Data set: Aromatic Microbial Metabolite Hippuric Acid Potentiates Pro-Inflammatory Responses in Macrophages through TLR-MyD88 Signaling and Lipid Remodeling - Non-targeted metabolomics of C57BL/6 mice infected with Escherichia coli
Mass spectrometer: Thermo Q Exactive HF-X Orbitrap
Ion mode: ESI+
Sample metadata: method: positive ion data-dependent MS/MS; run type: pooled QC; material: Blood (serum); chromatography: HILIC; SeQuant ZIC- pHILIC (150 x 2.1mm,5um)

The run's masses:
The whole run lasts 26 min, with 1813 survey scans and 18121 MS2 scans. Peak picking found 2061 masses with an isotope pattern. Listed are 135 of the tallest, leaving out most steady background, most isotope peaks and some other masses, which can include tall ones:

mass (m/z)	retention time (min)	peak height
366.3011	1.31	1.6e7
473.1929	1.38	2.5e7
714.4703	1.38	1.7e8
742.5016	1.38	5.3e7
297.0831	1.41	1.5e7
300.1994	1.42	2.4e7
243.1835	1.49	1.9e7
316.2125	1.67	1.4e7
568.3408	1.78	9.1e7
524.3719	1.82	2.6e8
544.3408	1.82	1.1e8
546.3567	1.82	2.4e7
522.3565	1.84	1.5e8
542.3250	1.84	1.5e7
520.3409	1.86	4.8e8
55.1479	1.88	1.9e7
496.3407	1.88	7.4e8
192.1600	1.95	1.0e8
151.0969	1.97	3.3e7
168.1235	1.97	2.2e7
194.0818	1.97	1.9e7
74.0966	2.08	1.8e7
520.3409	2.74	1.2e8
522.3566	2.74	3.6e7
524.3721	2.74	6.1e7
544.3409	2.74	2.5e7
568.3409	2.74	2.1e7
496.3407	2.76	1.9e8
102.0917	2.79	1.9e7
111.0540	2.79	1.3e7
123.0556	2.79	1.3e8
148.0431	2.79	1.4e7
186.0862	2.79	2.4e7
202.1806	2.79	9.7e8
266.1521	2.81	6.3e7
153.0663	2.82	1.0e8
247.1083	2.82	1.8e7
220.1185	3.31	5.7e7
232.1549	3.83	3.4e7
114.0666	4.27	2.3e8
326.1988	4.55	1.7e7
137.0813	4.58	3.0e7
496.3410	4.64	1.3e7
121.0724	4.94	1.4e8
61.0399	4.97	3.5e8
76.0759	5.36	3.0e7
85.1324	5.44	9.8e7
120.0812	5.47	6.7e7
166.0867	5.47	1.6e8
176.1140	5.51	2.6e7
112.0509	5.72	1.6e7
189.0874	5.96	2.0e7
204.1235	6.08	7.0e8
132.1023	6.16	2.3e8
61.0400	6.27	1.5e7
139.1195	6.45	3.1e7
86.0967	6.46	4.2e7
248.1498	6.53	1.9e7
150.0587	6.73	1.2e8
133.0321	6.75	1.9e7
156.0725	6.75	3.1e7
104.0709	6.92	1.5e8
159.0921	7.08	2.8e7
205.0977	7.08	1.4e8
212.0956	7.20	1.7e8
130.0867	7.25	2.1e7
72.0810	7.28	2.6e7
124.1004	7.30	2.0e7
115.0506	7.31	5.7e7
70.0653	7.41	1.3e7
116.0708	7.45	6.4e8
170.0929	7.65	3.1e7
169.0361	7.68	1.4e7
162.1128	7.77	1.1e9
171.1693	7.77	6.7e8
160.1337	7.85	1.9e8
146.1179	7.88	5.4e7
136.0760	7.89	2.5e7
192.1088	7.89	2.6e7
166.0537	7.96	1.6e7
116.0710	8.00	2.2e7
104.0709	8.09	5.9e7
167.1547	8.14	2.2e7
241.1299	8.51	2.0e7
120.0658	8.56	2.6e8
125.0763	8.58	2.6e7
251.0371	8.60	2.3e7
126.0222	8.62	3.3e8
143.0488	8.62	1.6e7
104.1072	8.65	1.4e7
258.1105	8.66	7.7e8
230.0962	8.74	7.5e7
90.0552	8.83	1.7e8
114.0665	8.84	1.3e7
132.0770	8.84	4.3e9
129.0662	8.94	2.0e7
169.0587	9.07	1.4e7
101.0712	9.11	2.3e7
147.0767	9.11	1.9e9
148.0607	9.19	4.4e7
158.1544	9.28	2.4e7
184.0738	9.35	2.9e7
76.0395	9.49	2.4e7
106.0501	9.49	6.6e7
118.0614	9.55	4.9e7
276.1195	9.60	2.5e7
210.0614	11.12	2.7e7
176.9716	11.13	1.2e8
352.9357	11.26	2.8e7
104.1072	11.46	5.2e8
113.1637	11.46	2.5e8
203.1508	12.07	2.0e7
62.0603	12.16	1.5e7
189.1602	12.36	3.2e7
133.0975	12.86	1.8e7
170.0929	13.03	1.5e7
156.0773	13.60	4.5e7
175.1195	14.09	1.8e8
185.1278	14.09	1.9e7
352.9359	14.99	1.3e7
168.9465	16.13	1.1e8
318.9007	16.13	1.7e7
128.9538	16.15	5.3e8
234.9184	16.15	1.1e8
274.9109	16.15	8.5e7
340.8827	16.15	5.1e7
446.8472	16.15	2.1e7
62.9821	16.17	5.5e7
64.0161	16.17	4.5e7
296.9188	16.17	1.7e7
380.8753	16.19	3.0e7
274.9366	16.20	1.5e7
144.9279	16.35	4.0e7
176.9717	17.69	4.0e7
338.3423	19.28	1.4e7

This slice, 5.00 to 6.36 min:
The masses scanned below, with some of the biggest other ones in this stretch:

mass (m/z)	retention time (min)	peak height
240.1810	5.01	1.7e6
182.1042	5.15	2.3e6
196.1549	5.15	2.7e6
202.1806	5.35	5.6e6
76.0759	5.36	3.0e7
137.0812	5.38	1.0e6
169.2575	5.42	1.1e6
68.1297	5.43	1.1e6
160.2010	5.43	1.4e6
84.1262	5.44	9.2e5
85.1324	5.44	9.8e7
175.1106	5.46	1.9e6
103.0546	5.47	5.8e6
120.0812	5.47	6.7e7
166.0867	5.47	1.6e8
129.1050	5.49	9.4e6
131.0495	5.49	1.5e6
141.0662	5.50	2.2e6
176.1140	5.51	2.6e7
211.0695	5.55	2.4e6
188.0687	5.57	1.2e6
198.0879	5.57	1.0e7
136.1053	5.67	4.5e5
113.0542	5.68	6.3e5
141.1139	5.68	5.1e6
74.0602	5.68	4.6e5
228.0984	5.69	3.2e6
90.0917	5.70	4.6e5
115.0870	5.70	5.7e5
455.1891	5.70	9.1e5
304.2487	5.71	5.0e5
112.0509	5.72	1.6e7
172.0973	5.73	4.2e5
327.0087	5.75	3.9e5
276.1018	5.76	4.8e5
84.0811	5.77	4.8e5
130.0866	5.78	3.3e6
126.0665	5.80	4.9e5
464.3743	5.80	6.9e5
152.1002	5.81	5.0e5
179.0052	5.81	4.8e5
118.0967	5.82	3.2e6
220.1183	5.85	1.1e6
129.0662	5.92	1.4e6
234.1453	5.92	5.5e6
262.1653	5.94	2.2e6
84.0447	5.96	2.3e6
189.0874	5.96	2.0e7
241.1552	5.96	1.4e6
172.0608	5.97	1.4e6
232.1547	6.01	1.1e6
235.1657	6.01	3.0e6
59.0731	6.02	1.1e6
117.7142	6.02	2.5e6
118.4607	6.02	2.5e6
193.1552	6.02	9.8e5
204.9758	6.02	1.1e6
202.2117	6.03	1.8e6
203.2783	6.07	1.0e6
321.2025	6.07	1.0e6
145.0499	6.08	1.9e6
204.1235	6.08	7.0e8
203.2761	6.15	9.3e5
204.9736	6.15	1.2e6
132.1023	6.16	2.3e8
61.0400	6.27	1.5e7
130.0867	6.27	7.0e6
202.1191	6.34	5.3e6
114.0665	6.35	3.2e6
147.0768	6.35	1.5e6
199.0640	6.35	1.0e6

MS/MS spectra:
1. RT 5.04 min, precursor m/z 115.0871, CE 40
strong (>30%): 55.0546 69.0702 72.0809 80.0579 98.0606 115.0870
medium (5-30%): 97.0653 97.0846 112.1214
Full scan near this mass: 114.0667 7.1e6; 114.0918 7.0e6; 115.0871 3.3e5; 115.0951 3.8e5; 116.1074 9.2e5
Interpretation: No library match. Ranked ion formulas (unconfirmed): C5H11N2O+, score 0.95. The first would be C5H10N2O as [M+H]+. Assuming C5H11N2O+: assigned ions: 98.0606 C5H8NO+, 72.0809 C4H10N+, 55.0546 C4H7+. Precursor loses NH3 to 98.0606, HNCO to 72.0809. The spectrum may be mixed.

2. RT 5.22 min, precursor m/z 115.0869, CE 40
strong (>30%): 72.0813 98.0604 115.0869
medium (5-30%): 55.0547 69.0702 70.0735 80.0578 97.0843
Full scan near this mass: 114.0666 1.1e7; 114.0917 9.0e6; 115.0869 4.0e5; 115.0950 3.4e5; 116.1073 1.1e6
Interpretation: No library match. Ranked ion formulas (unconfirmed): C5H11N2O+, score 0.88. The first would be C5H10N2O as [M+H]+. Assuming C5H11N2O+: fragment formulas: 98.0604 C5H8NO+, 72.0813 C4H10N+, 55.0547 C4H7+. Precursor loses NH3 to 98.0604, HNCO to 72.0813. The spectrum may be mixed.

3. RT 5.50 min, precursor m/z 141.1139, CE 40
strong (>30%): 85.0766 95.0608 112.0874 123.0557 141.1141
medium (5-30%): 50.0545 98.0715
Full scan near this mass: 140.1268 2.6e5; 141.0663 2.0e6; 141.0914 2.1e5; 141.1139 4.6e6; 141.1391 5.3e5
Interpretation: Tentatively Methenamine, C1N2CN3CN1CN(C2)C3 (C6H12N4, [M+H]+). (p = 0.64). Likely class: Diazinanes.
Peak assignments: 141.1141: C6H13N4+ (precursor) | 112.0874: C5H10N3+ (loss of CH3N) | 98.0715: C4H8N3+ (loss of C2H5N) | 95.0608: C5H7N2+ (loss of CH6N2) | 85.0766: C4H9N2+ (loss of C2H4N2)
Chance of each structure for C6H12N4 [M+H]+: Methenamine, C1N2CN3CN1CN(C2)C3, p=64% | 1,3,5,7-tetrazatricyclo[5.1.1.13,5]decane, C1N2CN1CN1CN(C1)C2, p=11% | 1,2,3,4,5,6,7,8-octahydropyrazino[2,3-b]pyrazine, C1CNC2=C(N1)NCCN2, p=5% | 1,3,5-triazatricyclo[3.3.1.03,7]nonan-7-amine, NC12CN3CN(CN1C3)C2, p=5% | something else, p=15%

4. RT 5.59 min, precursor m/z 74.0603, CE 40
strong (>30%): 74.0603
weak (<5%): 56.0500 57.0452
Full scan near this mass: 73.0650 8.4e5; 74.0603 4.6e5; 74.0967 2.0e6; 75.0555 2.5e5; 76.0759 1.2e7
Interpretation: Likely formula C3H7NO ([M+H]+, ion C3H8NO+). The spectrum may be mixed.

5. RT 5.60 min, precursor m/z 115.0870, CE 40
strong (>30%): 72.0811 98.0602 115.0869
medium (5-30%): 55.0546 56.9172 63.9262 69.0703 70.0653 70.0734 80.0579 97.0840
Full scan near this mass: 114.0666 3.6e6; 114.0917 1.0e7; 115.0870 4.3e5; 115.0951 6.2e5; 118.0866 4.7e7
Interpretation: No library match. Formula: undetermined. Precursor loses NH3 to 98.0602, HNCO to 72.0811. By mass alone: 98.0602 C5H8NO+, 72.0811 C4H10N+, 70.0653 C4H8N+, 69.0703 C5H9+, 55.0546 C4H7+. The spectrum may be mixed.

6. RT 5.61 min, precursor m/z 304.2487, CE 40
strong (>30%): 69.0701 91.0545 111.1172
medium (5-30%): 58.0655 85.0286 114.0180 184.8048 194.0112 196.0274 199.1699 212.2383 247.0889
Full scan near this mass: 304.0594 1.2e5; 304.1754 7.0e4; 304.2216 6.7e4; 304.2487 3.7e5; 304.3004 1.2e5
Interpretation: Likely 2,2,4-Trimethyl-1,3-pentadienol diisobutyrate, CC(C)C(=O)OCC(C)(C)C(OC(=O)C(C)C)C(C)C or a close isomer (C16H30O4, [M+NH4]+). (p = 0.72).
Peak assignments: 212.2383: C14H30N+ (loss of C2H4O4) | 199.1699: C12H23O2+ | 111.1172: C8H15+ | 91.0545: C7H7+ | 85.0286: C4H5O2+ | 69.0701: C5H9+
Chance of each structure for C16H30O4 [M+NH4]+: 2,2,4-Trimethyl-1,3-pentadienol diisobutyrate, CC(C)C(=O)OCC(C)(C)C(OC(=O)C(C)C)C(C)C, p=43% | something else, p=57%

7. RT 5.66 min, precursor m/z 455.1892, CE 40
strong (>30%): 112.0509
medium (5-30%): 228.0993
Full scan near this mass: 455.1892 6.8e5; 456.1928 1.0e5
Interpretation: Likely Deoxycytidine, N=c1ccn(C2CC(O)C(CO)O2)c(O)n1 (C9H13N3O4, [2M+H]+). Another ion of the same compound would help confirm this. (p = 0.75).
Peak assignments: 228.0993: C9H14N3O4+ | 112.0509: C4H6N3O+ from *n1ccc(=N)nc1O

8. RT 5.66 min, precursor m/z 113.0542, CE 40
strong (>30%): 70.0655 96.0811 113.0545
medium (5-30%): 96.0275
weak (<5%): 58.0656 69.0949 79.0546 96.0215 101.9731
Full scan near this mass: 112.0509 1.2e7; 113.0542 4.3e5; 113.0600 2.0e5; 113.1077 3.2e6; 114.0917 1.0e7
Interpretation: Tentative composition C4H6N3O+. What was isolated is the M+1 isotope of that ion. The spectrum may be mixed.

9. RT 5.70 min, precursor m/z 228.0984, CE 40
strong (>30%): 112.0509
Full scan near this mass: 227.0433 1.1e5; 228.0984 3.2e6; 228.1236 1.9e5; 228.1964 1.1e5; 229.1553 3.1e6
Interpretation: Elutes with scan 7, and together they fit one molecule, C9H13N3O4, as [2M+H]+ there and [M+H]+ here. Likely Deoxycytidine, N=c1ccn(C2CC(O)C(CO)O2)c(O)n1 (C9H13N3O4, [M+H]+). (p = 0.80). Likely class: Pyrimidine nucleosides.
Peak assignments: 112.0509: C4H6N3O+ from *n1ccc(=N)nc1O
Chance of each structure for C9H13N3O4 [M+H]+: Deoxycytidine, N=c1ccn(C2CC(O)C(CO)O2)c(O)n1, p=80% | something else, p=20%

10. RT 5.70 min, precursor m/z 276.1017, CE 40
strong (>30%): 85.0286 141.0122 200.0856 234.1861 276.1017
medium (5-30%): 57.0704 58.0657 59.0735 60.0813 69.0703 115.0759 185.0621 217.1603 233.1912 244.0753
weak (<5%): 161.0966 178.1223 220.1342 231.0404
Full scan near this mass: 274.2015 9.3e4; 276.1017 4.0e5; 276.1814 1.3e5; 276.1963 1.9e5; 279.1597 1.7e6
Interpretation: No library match. Formula: undetermined. Precursor loses CH4O to 244.0753. By mass alone: 115.0759 C6H11O2+, 85.0286 C4H5O2+, 69.0703 C5H9+, 60.0813 C3H10N+, 58.0657 C3H8N+, 57.0704 C4H9+.

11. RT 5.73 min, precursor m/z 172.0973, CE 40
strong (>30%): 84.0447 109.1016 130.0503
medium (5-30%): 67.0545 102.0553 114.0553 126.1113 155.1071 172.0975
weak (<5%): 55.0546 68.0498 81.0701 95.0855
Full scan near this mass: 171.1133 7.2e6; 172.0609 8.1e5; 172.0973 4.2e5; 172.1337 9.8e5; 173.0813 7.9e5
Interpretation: Likely formula C8H13NO3 ([M+H]+, ion C8H14NO3+). (p = 0.84) The spectrum may be mixed.
Peak assignments: 172.0975: C8H14NO3+ (precursor) | 130.0503: C5H8NO3+ (loss of C3H6) | 114.0553: C5H8NO2+ (loss of C3H6O) | 102.0553: C4H8NO2+ (loss of C4H6O) | 84.0447: C4H6NO+ (loss of C4H8O2) | 68.0498: C4H6N+ | 67.0545: C5H7+

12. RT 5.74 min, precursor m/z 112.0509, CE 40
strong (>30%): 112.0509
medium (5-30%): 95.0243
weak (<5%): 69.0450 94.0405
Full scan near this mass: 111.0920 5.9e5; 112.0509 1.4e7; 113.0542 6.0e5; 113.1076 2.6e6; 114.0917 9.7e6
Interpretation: The ion is C4H6N3O+. (p = 1.00). Likely class: Diazines. Possibly formed in the source.
Peak assignments: 112.0509: C4H6N3O+ (precursor) | 95.0243: C4H3N2O+ (loss of NH3) | 94.0405: C4H4N3+ (loss of H2O) | 69.0450: C3H5N2+ (loss of HNCO)

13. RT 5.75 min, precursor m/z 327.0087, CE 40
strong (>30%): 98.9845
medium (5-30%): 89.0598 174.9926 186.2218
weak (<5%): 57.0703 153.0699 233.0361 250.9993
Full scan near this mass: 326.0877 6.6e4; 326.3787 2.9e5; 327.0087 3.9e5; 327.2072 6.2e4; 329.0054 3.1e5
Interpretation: Tentative composition C9H19Cl3O4P+. (p = 0.88) Likely class: Organic phosphoric acids and derivatives.

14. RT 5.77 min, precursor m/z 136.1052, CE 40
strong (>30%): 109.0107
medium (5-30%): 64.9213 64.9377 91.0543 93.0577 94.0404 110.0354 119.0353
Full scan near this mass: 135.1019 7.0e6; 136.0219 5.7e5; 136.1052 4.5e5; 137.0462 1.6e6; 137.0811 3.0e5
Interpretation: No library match. Formula: undetermined. The spectrum may be mixed.

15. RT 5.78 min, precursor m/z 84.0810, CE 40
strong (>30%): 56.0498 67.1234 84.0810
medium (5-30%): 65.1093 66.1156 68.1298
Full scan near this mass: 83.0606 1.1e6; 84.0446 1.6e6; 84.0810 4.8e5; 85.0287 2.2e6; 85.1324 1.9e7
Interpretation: The ion is C5H10N+. Possibly formed in the source. (p = 0.98) The spectrum may be mixed.
Peak assignments: 84.0810: C5H10N+ (precursor) | 56.0498: C3H6N+ (loss of C2H4)

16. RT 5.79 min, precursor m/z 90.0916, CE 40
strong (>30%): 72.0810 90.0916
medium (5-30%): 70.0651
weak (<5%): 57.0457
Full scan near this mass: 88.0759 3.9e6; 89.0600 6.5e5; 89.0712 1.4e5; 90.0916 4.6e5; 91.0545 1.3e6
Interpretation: The ion is C4H12NO+. Possibly formed in the source. (p = 1.00).
Peak assignments: 90.0916: C4H12NO+ (precursor) | 72.0810: C4H10N+ (loss of H2O)

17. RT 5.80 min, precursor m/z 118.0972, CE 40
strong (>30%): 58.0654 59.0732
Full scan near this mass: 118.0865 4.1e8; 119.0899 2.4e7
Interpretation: Tentative composition C4H12N3O+. (p = 0.54) The spectrum may be mixed.
Peak assignments: 58.0654: C3H8N+ (loss of CH4N2O)

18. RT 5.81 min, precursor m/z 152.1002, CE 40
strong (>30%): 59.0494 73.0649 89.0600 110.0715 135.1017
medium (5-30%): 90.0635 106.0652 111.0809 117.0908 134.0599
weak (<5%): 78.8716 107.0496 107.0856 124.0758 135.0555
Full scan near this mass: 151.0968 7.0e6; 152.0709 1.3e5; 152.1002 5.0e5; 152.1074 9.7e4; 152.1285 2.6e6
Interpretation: Likely formula C6H14O4 ([M+H]+, ion C6H15O4+). What was isolated is the M+1 isotope of that ion. (p = 0.78) The spectrum may be mixed.

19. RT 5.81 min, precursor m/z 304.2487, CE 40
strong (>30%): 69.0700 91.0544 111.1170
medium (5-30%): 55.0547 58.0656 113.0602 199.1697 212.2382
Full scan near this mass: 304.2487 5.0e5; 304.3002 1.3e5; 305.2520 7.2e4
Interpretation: The ion is C16H34NO4+. (p = 0.99). Likely class: Carboxylic acids and derivatives.
Peak assignments: 212.2382: C14H30N+ (loss of C2H4O4) | 199.1697: C12H23O2+ | 113.0602: C6H9O2+ | 111.1170: C8H15+ | 91.0544: C7H7+ | 69.0700: C5H9+ | 55.0547: C4H7+

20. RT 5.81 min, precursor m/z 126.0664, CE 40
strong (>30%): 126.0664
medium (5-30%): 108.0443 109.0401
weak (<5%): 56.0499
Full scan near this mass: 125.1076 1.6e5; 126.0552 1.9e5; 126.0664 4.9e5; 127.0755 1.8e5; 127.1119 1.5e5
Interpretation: Tentatively 5-methylcytosine, Cc1cnc(=O)[nH]c1N or a related isomer (C5H7N3O, [M+H]+). (p = 0.52).
Peak assignments: 126.0664: C5H8N3O+ (precursor) | 109.0401: C5H5N2O+ (loss of NH3) | 56.0499: C3H6N+ (loss of C2H2N2O)
Chance of each structure for C5H7N3O [M+H]+: 5-methylcytosine, Cc1cnc(=O)[nH]c1N, p=41% | 2-methoxypyrimidin-4-amine, COc1nccc(N)n1, p=7% | 5-amino-2-oxopyrrolidine-3-carbonitrile, N#CC1CC(N)NC1=O, p=4% | something else, p=48%

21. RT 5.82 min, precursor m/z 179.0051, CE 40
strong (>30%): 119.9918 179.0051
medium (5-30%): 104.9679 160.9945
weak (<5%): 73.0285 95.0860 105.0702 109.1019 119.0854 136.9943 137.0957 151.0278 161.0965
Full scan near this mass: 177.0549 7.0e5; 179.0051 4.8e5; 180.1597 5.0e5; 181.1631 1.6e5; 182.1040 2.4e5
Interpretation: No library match. Formula: undetermined. Precursor loses H2O to 160.9945, C2H2O to 136.9943.

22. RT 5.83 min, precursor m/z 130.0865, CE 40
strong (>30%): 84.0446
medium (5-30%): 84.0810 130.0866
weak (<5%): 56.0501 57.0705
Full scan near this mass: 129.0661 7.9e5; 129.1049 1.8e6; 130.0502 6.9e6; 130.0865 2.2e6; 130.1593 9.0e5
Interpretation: Likely formula C6H11NO2 ([M+H]+, ion C6H12NO2+). (p = 0.92). Likely class: Carboxylic acids and derivatives.
Peak assignments: 130.0866: C6H12NO2+ (precursor) | 84.0810: C5H10N+ (loss of CH2O2) | 84.0446: C4H6NO+ (loss of C2H6O)
Chance of each structure for C6H11NO2 [M+H]+: Pipecolic acid, O=C(O)C1CCCCN1, p=32% | something else, p=68%

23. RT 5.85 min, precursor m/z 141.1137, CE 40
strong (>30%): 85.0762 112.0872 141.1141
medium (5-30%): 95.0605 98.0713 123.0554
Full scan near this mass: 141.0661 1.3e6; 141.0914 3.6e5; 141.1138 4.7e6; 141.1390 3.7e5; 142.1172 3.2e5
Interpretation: Tentatively Methenamine, C1N2CN3CN1CN(C2)C3 (C6H12N4, [M+H]+). (p = 0.53).
Peak assignments: 141.1141: C6H13N4+ (precursor) | 112.0872: C5H10N3+ (loss of CH3N) | 98.0713: C4H8N3+ (loss of C2H5N) | 95.0605: C5H7N2+ (loss of CH6N2) | 85.0762: C4H9N2+ (loss of C2H4N2)
Chance of each structure for C6H12N4 [M+H]+: Methenamine, C1N2CN3CN1CN(C2)C3, p=53% | 1,3,5,7-tetrazatricyclo[5.1.1.13,5]decane, C1N2CN1CN1CN(C1)C2, p=21% | 1,2,3,4,5,6,7,8-octahydropyrazino[2,3-b]pyrazine, C1CNC2=C(N1)NCCN2, p=4% | 1,3,5-triazatricyclo[3.3.1.03,7]nonan-7-amine, NC12CN3CN(CN1C3)C2, p=4% | something else, p=18%

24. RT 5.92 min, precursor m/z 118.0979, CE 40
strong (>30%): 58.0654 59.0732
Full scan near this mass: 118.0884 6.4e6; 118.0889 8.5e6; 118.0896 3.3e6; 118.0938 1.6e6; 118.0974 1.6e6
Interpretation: Tentative composition C4H12N3O+. (p = 0.54) The spectrum may be mixed.
Peak assignments: 58.0654: C3H8N+ (loss of CH4N2O)

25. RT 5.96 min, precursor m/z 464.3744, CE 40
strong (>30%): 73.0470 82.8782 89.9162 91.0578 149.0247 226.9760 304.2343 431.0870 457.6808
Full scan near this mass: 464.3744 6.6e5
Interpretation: Likely formula C28H46O4 ([M+NH4]+, ion C28H50NO4+). Some main peaks are unassigned, so the spectrum may be mixed.

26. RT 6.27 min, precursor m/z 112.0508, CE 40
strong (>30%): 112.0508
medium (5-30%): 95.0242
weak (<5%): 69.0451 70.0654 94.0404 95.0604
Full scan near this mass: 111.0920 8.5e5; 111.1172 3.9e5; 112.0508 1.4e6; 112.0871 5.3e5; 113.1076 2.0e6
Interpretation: Likely formula C4H5N3O ([M+H]+, ion C4H6N3O+). (p = 1.00). Likely class: Diazines.
Peak assignments: 112.0508: C4H6N3O+ (precursor) | 95.0242: C4H3N2O+ (loss of NH3) | 94.0404: C4H4N3+ (loss of H2O) | 69.0451: C3H5N2+ (loss of HNCO)
Chance of each structure for C4H5N3O [M+H]+: Cytosine, N=c1ccnc(O)[nH]1, p=28% | something else, p=72%

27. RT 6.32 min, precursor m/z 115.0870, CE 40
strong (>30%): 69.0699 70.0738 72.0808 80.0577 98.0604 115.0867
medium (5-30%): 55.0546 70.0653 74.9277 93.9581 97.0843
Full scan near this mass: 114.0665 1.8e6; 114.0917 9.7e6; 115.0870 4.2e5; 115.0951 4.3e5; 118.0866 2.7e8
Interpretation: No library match. Formula: undetermined. Precursor loses NH3 to 98.0604, HNCO to 72.0808. By mass alone: 98.0604 C5H8NO+, 72.0808 C4H10N+, 70.0653 C4H8N+, 69.0699 C5H9+, 55.0546 C4H7+. The spectrum may be mixed.

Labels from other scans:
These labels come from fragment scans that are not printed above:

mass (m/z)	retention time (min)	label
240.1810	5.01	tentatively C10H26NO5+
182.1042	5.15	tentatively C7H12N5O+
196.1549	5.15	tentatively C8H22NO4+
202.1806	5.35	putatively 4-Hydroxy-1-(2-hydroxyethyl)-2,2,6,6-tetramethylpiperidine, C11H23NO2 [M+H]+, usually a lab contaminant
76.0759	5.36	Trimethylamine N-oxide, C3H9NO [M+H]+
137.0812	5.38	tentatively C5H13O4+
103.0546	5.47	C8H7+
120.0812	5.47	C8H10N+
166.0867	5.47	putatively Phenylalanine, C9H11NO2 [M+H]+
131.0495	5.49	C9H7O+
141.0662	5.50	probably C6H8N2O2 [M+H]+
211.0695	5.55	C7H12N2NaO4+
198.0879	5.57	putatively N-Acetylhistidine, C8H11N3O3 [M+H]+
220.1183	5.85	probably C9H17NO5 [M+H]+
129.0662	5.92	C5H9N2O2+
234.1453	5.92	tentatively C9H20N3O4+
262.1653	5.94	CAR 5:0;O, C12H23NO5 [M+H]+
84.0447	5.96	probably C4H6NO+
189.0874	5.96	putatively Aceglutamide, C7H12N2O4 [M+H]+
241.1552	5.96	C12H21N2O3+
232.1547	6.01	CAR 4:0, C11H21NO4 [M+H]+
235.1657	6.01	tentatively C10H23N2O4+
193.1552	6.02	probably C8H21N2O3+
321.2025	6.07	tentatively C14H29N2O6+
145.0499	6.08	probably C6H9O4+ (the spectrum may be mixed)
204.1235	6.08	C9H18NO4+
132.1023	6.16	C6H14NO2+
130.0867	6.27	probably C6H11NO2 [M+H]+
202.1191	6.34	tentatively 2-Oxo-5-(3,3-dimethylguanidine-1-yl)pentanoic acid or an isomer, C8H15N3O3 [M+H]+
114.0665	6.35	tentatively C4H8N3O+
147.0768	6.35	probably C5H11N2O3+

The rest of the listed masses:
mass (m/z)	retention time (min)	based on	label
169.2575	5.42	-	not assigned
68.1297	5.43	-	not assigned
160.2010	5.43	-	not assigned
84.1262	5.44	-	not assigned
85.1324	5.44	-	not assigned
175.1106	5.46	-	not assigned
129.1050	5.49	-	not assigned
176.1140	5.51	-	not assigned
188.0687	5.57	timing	probably [M+Na]+ of the molecule that gives 166.0867 (putatively Phenylalanine)
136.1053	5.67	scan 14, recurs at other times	not assigned (perhaps background, or a peak's tail)
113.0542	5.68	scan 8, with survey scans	probably an isotope peak of 112.0509
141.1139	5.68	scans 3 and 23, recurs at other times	tentatively Methenamine, C6H12N4 [M+H]+, usually a lab contaminant (perhaps background, or a peak's tail)
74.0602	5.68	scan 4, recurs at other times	probably C3H7NO [M+H]+ (the spectrum may be mixed) (perhaps background, or a peak's tail)
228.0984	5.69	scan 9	likely Deoxycytidine, C9H13N3O4 [M+H]+
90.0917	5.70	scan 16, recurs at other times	C4H12NO+ (perhaps background, or a peak's tail)
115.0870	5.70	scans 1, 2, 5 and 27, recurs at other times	not assigned (perhaps background, or a peak's tail)
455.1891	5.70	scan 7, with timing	probably [2M+H]+ of the molecule that gives 228.0984 (likely Deoxycytidine)
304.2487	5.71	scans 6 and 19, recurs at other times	likely 2,2,4-Trimethyl-1,3-pentadienol diisobutyrate or an isomer, C16H30O4 [M+NH4]+, usually a lab contaminant (perhaps background, or a peak's tail)
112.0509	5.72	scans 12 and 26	probably C4H5N3O [M+H]+
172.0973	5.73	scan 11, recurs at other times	probably C8H13NO3 [M+H]+ (the spectrum may be mixed) (perhaps background, or a peak's tail)
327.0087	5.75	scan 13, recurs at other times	tentatively C9H19Cl3O4P+ (perhaps background, or a peak's tail)
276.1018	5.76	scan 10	not assigned
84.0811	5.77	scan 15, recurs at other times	probably C5H10N+ (the spectrum may be mixed) (perhaps background, or a peak's tail)
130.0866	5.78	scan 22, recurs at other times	probably C6H11NO2 [M+H]+ (perhaps background, or a peak's tail)
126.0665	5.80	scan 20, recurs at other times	tentatively 5-methylcytosine or an isomer, C5H7N3O [M+H]+ (perhaps background, or a peak's tail)
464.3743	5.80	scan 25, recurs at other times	probably C28H46O4 [M+NH4]+ (the spectrum may be mixed) (perhaps background, or a peak's tail)
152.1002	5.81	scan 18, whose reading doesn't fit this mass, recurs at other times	not assigned (perhaps background, or a peak's tail)
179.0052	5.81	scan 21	not assigned
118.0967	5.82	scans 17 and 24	tentatively C4H12N3O+ (the spectrum may be mixed)
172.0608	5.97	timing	probably [M+H-NH3]+ of the molecule that gives 189.0874 (putatively Aceglutamide)
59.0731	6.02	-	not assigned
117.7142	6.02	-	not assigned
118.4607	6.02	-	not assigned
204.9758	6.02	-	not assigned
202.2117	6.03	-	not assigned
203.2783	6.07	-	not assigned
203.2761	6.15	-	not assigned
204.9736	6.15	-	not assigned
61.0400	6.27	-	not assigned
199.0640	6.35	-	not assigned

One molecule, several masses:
- At 5.47 min, 2 masses probably come from one molecule, putatively Phenylalanine (C9H11NO2): 166.0867 [M+H]+ and 188.0687 [M+Na]+.
- At 5.69 min, 2 masses probably come from one molecule, likely Deoxycytidine (C9H13N3O4): 228.0984 [M+H]+ and 455.1891 [2M+H]+.
- At 5.96 min, 2 masses probably come from one molecule, putatively Aceglutamide (C7H12N2O4): 189.0874 [M+H]+ and 172.0608 [M+H-NH3]+.